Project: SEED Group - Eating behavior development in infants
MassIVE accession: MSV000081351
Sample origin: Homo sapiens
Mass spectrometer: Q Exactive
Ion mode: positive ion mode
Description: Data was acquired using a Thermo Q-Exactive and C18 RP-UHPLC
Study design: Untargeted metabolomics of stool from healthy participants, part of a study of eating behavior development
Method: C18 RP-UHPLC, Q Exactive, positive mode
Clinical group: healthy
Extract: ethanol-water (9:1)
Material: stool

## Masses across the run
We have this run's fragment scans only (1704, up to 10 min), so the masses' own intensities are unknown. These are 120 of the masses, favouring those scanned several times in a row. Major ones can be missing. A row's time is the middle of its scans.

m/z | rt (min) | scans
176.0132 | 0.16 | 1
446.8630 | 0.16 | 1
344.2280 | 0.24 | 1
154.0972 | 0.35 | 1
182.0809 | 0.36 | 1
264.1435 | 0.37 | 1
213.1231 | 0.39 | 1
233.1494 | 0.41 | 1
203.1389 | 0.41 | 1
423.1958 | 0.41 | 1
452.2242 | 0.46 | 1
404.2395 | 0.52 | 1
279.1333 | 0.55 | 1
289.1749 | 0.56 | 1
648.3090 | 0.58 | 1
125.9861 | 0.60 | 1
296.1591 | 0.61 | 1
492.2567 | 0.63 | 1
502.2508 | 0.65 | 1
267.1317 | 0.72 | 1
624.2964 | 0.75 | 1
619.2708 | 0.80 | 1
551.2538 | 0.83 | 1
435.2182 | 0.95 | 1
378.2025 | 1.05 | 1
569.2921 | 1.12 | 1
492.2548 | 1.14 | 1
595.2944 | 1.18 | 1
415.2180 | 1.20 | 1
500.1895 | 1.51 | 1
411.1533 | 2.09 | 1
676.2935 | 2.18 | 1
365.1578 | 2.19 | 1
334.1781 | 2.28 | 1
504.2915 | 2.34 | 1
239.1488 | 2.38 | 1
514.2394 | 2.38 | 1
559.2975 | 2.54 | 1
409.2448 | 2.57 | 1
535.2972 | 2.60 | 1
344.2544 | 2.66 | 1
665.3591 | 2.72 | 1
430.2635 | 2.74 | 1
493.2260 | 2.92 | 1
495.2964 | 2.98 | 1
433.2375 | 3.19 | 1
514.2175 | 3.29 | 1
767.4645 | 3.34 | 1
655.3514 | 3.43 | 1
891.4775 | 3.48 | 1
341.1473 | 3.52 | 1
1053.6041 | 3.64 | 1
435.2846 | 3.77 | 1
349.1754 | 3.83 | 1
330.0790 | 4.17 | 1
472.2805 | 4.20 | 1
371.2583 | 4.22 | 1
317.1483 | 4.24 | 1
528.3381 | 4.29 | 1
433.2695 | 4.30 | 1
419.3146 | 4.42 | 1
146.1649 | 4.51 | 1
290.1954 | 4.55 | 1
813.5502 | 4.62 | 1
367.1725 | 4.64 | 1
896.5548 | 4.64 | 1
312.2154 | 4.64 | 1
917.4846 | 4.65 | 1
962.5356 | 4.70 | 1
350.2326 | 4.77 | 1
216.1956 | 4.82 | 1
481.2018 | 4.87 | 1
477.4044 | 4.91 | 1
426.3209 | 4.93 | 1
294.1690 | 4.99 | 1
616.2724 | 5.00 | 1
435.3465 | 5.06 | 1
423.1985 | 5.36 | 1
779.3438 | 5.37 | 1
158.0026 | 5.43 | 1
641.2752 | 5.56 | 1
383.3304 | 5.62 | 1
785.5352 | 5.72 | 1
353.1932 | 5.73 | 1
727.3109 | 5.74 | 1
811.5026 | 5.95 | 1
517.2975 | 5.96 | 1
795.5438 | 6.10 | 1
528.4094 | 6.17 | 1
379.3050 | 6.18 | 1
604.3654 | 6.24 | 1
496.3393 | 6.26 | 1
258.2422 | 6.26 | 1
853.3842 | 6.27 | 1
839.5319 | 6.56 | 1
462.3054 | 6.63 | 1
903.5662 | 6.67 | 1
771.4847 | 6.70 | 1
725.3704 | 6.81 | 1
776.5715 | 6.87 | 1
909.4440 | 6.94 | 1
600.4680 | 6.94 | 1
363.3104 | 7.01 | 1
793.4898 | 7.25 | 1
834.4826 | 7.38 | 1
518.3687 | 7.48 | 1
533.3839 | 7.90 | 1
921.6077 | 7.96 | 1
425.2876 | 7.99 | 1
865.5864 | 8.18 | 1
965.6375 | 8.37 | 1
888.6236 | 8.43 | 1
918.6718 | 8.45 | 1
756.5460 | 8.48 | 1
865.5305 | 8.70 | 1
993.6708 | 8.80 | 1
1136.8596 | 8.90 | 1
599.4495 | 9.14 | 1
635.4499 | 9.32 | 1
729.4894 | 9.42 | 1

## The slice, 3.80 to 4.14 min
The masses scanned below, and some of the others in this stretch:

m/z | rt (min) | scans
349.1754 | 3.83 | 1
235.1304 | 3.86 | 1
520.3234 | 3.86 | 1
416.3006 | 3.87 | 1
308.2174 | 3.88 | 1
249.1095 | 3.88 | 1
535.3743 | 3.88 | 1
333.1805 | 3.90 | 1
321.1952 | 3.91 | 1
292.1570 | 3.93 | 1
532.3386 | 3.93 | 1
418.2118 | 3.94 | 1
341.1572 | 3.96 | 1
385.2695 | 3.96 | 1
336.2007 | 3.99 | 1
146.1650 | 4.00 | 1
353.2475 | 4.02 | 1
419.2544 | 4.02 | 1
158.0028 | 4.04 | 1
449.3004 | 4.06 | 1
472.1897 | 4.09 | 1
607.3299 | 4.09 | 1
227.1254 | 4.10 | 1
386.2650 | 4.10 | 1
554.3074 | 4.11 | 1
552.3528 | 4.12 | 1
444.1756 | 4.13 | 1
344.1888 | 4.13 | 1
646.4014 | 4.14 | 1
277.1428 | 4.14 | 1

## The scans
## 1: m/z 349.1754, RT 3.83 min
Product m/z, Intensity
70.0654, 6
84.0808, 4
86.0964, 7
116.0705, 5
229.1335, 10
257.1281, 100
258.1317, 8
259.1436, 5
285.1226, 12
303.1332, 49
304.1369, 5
C18H25N2O5+; most likely C18H24N2O5 as [M+H]+. No structure assigned. Confidence 0.71.
Peak formulas, by exact mass:
- 70.0654 C4H8N+
- 84.0808 C5H10N+
- 86.0964 C5H12N+
- 116.0705 C5H10NO2+
- 229.1335 C14H17N2O+
- 257.1281 C15H17N2O2+ loss of C3H8O3
- 259.1436 C15H19N2O2+ loss of C3H6O3
- 285.1226 C16H17N2O3+
- 303.1332 C16H19N2O4+ loss of C2H6O

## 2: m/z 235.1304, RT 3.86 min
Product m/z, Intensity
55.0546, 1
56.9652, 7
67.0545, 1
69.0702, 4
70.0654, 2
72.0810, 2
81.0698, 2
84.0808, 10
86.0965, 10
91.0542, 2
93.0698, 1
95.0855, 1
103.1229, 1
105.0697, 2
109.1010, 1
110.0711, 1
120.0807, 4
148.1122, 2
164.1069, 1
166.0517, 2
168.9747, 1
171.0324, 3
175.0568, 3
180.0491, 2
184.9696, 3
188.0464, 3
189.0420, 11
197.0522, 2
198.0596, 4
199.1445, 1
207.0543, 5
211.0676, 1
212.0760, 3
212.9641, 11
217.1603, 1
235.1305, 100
Small ions: 164.1069 C10H14NO+, 110.0711 C5H8N3+, 109.1010 C8H13+, 103.1229 C5H15N2+, 95.0855 C7H11+, 93.0698 C7H9+, 86.0965 C5H12N+, 84.0808 C5H10N+, 81.0698 C6H9+, 72.0810 C4H10N+, 70.0654 C4H8N+, 69.0702 C5H9+, 67.0545 C5H7+, 55.0546 C4H7+. Possible markers: 86.0965 (leucine or isoleucine immonium), 84.0808 (lysine or pipecolate immonium), 70.0654 (proline immonium).

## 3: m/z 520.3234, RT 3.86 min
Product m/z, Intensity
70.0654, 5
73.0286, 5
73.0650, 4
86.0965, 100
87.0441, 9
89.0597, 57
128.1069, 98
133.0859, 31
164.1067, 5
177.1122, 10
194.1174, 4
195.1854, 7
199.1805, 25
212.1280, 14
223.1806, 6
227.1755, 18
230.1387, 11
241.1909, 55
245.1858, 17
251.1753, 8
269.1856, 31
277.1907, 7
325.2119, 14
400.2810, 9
Small ions: 128.1069 C7H14NO+, 89.0597 C4H9O2+, 87.0441 C4H7O2+, 86.0965 C5H12N+. Possible markers: 89.0597 (polyethylene glycol unit), 86.0965 (leucine or isoleucine immonium).

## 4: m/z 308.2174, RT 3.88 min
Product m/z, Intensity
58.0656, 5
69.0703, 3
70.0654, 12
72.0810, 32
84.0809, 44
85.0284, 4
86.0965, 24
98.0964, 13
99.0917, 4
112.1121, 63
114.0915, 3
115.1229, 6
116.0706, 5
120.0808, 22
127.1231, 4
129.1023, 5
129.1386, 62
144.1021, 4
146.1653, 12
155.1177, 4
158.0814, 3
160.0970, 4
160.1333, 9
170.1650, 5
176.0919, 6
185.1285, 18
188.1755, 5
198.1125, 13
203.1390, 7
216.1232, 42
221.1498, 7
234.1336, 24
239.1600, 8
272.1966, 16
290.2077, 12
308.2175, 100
C13H30N3O5+; most likely C13H29N3O5 as [M+H]+. No structure assigned. Confidence 0.94. Likely class: Organooxygen compounds.
Peak formulas, by exact mass:
- 58.0656 C3H8N+
- 69.0703 C5H9+
- 70.0654 C4H8N+
- 72.0810 C4H10N+
- 84.0809 C5H10N+
- 85.0284 C4H5O2+
- 86.0965 C5H12N+
- 98.0964 C6H12N+
- 99.0917 C5H11N2+
- 112.1121 C7H14N+
- 114.0915 C6H12NO+
- 115.1229 C6H15N2+
- 116.0706 C5H10NO2+
- 120.0808 C8H10N+
- 127.1231 C7H15N2+
- 129.1023 C6H13N2O+
- 129.1386 C7H17N2+
- 144.1021 C7H14NO2+
- 146.1653 C7H20N3+
- 155.1177 C8H15N2O+
- 158.0814 C7H12NO3+
- 160.0970 C7H14NO3+
- 160.1333 C8H18NO2+
- 170.1650 C9H20N3+
- 176.0919 C7H14NO4+
- 188.1755 C9H22N3O+
- 198.1125 C10H16NO3+
- 203.1390 C9H19N2O3+
- 216.1232 C10H18NO4+
- 221.1498 C9H21N2O4+ loss of C4H9NO
- 234.1336 C10H20NO5+ loss of C3H10N2
- 239.1600 C9H23N2O5+ loss of C4H7N
- 272.1966 C13H26N3O3+ loss of 2 H2O
- 290.2077 C13H28N3O4+ loss of H2O
- 308.2175 C13H30N3O5+ precursor

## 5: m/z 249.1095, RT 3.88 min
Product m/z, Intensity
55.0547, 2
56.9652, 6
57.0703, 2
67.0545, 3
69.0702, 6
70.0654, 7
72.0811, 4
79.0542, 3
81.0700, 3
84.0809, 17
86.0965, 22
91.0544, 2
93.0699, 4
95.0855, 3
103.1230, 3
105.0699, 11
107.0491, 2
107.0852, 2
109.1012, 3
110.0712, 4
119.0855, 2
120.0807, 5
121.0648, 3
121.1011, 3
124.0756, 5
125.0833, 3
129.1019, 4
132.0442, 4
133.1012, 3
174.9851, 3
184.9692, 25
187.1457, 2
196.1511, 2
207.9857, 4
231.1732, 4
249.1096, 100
Small ions: 124.0756 C7H10NO+, 121.1011 C9H13+, 121.0648 C8H9O+, 120.0807 C8H10N+, 119.0855 C9H11+, 110.0712 C5H8N3+, 109.1012 C8H13+, 107.0852 C8H11+, 107.0491 C7H7O+, 105.0699 C8H9+, 103.1230 C5H15N2+, 95.0855 C7H11+, 93.0699 C7H9+, 91.0544 C7H7+, 86.0965 C5H12N+, 84.0809 C5H10N+, 81.0700 C6H9+, 79.0542 C6H7+, 72.0811 C4H10N+, 70.0654 C4H8N+, 69.0702 C5H9+, 67.0545 C5H7+, 57.0703 C4H9+, 55.0547 C4H7+. Possible markers: 120.0807 (phenylalanine immonium), 86.0965 (leucine or isoleucine immonium), 84.0809 (lysine or pipecolate immonium).

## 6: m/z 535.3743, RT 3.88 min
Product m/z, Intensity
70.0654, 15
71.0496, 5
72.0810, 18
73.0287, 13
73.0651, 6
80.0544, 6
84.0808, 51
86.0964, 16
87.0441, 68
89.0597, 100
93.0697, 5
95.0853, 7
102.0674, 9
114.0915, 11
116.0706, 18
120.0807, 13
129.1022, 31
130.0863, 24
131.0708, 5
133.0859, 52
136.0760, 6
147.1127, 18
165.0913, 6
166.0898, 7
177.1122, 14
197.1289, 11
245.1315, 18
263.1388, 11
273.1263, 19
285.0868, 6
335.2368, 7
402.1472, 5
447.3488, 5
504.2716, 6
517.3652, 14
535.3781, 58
Neutral losses: H2O to 517.3652. Tentative formulas, best first: C30H51N2O6+ 0.77. The first would be C30H50N2O6 as [M+H]+. Under C30H51N2O6+: assigned product ions: 517.3652 C30H49N2O5+, 447.3488 C28H47O4+, 273.1263 C20H17O+, 263.1388 C14H19N2O3+, 245.1315 C19H17+, 197.1289 C10H17N2O2+, 165.0913 C10H13O2+, 147.1127 C6H15N2O2+, 136.0760 C8H10NO+, 131.0708 C6H11O3+, 130.0863 C6H12NO2+, 129.1022 C6H13N2O+, 120.0807 C8H10N+, 116.0706 C5H10NO2+, 114.0915 C6H12NO+, 95.0853 C7H11+, 93.0697 C7H9+, 87.0441 C4H7O2+, 86.0964 C5H12N+, 84.0808 C5H10N+, 73.0651 C4H9O+, 73.0287 C3H5O2+, 72.0810 C4H10N+, 71.0496 C4H7O+, 70.0654 C4H8N+.

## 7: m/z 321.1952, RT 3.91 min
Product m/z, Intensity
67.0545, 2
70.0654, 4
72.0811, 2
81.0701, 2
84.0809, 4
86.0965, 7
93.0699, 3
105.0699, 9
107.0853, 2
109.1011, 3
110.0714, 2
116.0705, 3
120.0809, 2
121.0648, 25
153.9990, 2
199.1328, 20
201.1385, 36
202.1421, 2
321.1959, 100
Best ion formula, uncertain: C21H25N2O+. Confidence 0.65.
Peak formulas, by exact mass:
- 67.0545 C5H7+
- 70.0654 C4H8N+
- 72.0811 C4H10N+
- 81.0701 C6H9+
- 84.0809 C5H10N+
- 86.0965 C5H12N+
- 93.0699 C7H9+
- 105.0699 C8H9+
- 107.0853 C8H11+
- 109.1011 C8H13+
- 120.0809 C8H10N+
- 121.0648 C8H9O+
- 201.1385 C13H17N2+
- 321.1959 C21H25N2O+ precursor

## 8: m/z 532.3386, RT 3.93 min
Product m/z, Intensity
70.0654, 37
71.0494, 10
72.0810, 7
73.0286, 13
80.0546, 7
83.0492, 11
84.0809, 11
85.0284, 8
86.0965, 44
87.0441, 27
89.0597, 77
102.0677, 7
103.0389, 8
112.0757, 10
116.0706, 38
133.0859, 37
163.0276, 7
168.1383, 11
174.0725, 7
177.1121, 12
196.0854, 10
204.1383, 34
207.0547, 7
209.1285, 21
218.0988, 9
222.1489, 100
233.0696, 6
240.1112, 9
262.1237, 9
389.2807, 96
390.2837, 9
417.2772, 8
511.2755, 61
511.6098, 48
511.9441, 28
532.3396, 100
Small ions: 168.1383 C10H18NO+, 116.0706 C5H10NO2+, 112.0757 C6H10NO+, 103.0389 C4H7O3+, 89.0597 C4H9O2+, 87.0441 C4H7O2+, 86.0965 C5H12N+, 85.0284 C4H5O2+, 84.0809 C5H10N+, 83.0492 C5H7O+, 73.0286 C3H5O2+, 72.0810 C4H10N+, 71.0494 C4H7O+, 70.0654 C4H8N+. Possible markers: 89.0597 (polyethylene glycol unit), 86.0965 (leucine or isoleucine immonium), 70.0654 (proline immonium). Tentative formulas, best first: C27H51NO7P+ 0.32.

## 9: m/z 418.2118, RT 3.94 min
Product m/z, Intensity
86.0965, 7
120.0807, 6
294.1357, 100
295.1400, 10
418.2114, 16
Tentative formulas, best first: C25H28N3O3+ 0.78. The first would be C25H27N3O3 as [M+H]+. Under C25H28N3O3+: fragment formulas: 120.0807 C8H10N+, 86.0965 C5H12N+.

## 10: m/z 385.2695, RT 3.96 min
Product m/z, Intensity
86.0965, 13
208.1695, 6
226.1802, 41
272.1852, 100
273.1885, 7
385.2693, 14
Best ion formula, uncertain: C20H37N2O5+. Confidence 0.51.
Peak formulas, by exact mass:
- 86.0965 C5H12N+
- 208.1695 C13H22NO+
- 226.1802 C13H24NO2+
- 272.1852 C14H26NO4+
- 385.2693 C20H37N2O5+ precursor

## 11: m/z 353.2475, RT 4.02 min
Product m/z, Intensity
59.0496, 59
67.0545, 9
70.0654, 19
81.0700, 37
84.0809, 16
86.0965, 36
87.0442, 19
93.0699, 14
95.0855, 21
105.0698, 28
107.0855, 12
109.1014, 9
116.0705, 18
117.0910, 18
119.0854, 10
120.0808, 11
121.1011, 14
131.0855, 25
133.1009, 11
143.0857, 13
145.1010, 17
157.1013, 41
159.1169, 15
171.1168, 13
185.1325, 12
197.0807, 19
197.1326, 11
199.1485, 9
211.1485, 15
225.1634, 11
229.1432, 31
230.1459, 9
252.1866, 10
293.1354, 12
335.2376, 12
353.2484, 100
Neutral losses: H2O to 335.2376. Small ions: 171.1168 C13H15+, 159.1169 C12H15+, 157.1013 C12H13+, 145.1010 C11H13+, 143.0857 C11H11+, 131.0855 C10H11+, 121.1011 C9H13+, 120.0808 C8H10N+, 119.0854 C9H11+, 117.0910 C6H13O2+, 116.0705 C5H10NO2+, 109.1014 C8H13+, 107.0855 C8H11+, 105.0698 C8H9+, 95.0855 C7H11+, 93.0699 C7H9+, 87.0442 C4H7O2+, 86.0965 C5H12N+, 84.0809 C5H10N+, 81.0700 C6H9+, 70.0654 C4H8N+, 67.0545 C5H7+, 59.0496 C3H7O+. Possible markers: 120.0808 (phenylalanine immonium), 86.0965 (leucine or isoleucine immonium), 84.0809 (lysine or pipecolate immonium).

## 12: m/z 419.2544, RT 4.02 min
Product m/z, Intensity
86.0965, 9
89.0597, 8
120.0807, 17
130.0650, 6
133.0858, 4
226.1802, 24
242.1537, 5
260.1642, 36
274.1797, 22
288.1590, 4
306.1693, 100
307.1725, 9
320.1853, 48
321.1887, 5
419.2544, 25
Tentative formulas, best first: C23H35N2O5+ 0.73. The first would be C23H34N2O5 as [M+H]+. Under C23H35N2O5+: fragments: 320.1853 C18H26NO4+, 306.1693 C17H24NO4+, 288.1590 C17H22NO3+, 274.1797 C17H24NO2+, 260.1642 C16H22NO2+, 242.1537 C16H20NO+, 226.1802 C13H24NO2+, 130.0650 C9H8N+, 120.0807 C8H10N+, 86.0965 C5H12N+.

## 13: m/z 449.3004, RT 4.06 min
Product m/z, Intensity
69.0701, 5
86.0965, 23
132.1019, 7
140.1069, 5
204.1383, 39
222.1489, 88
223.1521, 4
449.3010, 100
Best ion formula, uncertain: C25H41N2O5+. Confidence 0.51.
Peak formulas, by exact mass:
- 69.0701 C5H9+
- 86.0965 C5H12N+
- 132.1019 C6H14NO2+
- 140.1069 C8H14NO+
- 204.1383 C13H18NO+
- 222.1489 C13H20NO2+
- 449.3010 C25H41N2O5+ precursor

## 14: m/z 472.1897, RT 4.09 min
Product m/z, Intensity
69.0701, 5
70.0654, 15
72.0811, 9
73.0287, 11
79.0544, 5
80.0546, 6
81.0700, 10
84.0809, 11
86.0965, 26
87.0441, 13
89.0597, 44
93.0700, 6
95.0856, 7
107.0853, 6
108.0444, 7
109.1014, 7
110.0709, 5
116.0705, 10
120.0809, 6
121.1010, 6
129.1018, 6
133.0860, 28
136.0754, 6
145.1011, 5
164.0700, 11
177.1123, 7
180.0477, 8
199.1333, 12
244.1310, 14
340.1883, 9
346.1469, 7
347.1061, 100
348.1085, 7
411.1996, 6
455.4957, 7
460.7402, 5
Small ions: 145.1011 C11H13+, 136.0754 C8H10NO+, 121.1010 C9H13+, 120.0809 C8H10N+, 116.0705 C5H10NO2+, 110.0709 C5H8N3+, 109.1014 C8H13+, 108.0444 C6H6NO+, 107.0853 C8H11+, 95.0856 C7H11+, 93.0700 C7H9+, 89.0597 C4H9O2+, 87.0441 C4H7O2+, 86.0965 C5H12N+, 84.0809 C5H10N+, 81.0700 C6H9+, 73.0287 C3H5O2+, 72.0811 C4H10N+, 70.0654 C4H8N+, 69.0701 C5H9+. Possible markers: 89.0597 (polyethylene glycol unit), 86.0965 (leucine or isoleucine immonium), 70.0654 (proline immonium). Tentative formulas, best first: C24H30N3O5S+ 0.43.

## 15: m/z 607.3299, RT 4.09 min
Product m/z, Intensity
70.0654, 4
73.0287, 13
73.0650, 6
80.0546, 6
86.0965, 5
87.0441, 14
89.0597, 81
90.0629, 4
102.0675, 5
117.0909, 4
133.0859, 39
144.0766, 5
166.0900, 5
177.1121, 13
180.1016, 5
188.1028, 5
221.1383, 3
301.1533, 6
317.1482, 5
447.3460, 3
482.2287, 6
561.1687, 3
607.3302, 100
Best ion formula, uncertain: C29H51O13+. A better scan would help confirm this. Confidence 0.84.
Structure candidates for C29H50O13 [M+H]+, most likely first:
- O=Cc1ccc(OCCOCCOCCOCCOCCOCCOCCOCCOCCOCCOCCO)cc1 15%
- something else 85%
Peak formulas, by exact mass:
- 73.0287 C3H5O2+
- 73.0650 C4H9O+
- 87.0441 C4H7O2+
- 89.0597 C4H9O2+
- 117.0909 C6H13O2+
- 177.1121 C8H17O4+
- 221.1383 C10H21O5+
- 607.3302 C29H51O13+ precursor

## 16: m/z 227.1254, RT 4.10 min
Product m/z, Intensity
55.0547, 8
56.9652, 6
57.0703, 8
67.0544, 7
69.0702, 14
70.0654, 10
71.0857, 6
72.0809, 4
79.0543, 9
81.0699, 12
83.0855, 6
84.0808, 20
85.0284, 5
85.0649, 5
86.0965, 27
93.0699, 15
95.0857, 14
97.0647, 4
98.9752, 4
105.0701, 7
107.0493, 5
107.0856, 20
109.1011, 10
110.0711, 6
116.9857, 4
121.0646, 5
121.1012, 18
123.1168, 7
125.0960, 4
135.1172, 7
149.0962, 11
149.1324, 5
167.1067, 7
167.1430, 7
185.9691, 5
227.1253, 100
Small ions: 110.0711 C5H8N3+, 86.0965 C5H12N+, 85.0649 C5H9O+, 84.0808 C5H10N+, 83.0855 C6H11+, 72.0809 C4H10N+, 71.0857 C5H11+, 70.0654 C4H8N+, 69.0702 C5H9+, 57.0703 C4H9+, 55.0547 C4H7+. Possible markers: 110.0711 (histidine immonium), 86.0965 (leucine or isoleucine immonium), 84.0808 (lysine or pipecolate immonium).

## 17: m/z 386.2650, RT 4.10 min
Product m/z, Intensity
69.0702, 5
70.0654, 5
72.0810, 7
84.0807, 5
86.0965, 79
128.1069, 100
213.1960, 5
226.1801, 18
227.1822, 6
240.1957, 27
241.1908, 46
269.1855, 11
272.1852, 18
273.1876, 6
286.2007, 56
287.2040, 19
Best ion formula, uncertain: C19H36N3O5+. A better scan would help confirm this. Confidence 0.73.
Peak formulas, by exact mass:
- 69.0702 C5H9+
- 70.0654 C4H8N+
- 72.0810 C4H10N+
- 84.0807 C5H10N+
- 86.0965 C5H12N+
- 128.1069 C7H14NO+
- 213.1960 C12H25N2O+
- 226.1801 C13H24NO2+
- 240.1957 C14H26NO2+
- 241.1908 C13H25N2O2+
- 269.1855 C14H25N2O3+
- 272.1852 C14H26NO4+
- 286.2007 C15H28NO4+

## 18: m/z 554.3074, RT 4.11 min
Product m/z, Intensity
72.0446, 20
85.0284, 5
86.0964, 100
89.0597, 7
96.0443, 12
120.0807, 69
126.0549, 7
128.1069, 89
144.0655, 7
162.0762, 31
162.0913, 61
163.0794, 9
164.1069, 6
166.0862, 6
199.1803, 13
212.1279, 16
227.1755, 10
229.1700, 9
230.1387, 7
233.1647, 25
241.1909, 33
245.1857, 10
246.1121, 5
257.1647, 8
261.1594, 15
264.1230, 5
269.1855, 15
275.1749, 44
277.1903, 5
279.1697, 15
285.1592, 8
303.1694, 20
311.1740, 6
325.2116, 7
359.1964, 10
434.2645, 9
Best ion formula, uncertain: C30H45NNaO7+. Another ion of the same compound would help confirm this. Confidence 0.55.
Peak formulas, by exact mass:
- 72.0446 C3H6NO+
- 85.0284 C4H5O2+
- 86.0964 C5H12N+
- 96.0443 C5H6NO+
- 120.0807 C8H10N+
- 126.0549 C6H8NO2+
- 128.1069 C7H14NO+
- 144.0655 C6H10NO3+
- 162.0762 C6H12NO4+
- 162.0913 C10H12NO+
- 164.1069 C10H14NO+
- 166.0862 C9H12NO2+
- 212.1279 C11H18NO3+
- 230.1387 C11H20NO4+
- 246.1121 C14H16NO3+
- 264.1230 C14H18NO4+

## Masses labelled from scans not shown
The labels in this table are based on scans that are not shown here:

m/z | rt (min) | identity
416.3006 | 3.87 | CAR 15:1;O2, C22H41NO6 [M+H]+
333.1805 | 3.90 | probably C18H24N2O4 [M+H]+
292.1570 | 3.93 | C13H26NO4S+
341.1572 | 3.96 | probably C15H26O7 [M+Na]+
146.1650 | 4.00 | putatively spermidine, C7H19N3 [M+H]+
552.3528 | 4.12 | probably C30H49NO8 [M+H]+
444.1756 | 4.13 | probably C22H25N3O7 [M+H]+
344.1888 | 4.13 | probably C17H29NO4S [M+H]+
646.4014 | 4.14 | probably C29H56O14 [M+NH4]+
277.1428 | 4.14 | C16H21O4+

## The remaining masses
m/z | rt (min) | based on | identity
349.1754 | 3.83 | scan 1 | probably C18H24N2O5 [M+H]+
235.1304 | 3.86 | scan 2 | unknown
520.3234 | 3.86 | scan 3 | unknown
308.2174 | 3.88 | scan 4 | probably C13H29N3O5 [M+H]+
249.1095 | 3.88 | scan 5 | unknown
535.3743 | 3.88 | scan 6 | unknown
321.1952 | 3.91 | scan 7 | tentatively C21H25N2O+
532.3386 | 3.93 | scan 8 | unknown
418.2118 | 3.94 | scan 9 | unknown
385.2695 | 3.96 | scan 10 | tentatively C20H37N2O5+
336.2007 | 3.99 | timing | probably [M+NH4]+ of the molecule that gives 341.1572 (C15H26O7)
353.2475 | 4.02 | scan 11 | unknown
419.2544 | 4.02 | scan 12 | unknown
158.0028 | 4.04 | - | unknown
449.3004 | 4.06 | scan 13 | tentatively C25H41N2O5+
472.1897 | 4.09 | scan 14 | unknown
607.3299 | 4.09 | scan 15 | tentatively C29H51O13+
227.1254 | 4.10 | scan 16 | unknown
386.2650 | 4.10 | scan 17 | tentatively C19H36N3O5+
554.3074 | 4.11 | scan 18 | tentatively C30H45NNaO7+

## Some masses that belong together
- At 3.96 min, 2 masses probably come from one molecule, C15H26O7: 341.1572 [M+Na]+ and 336.2007 [M+NH4]+.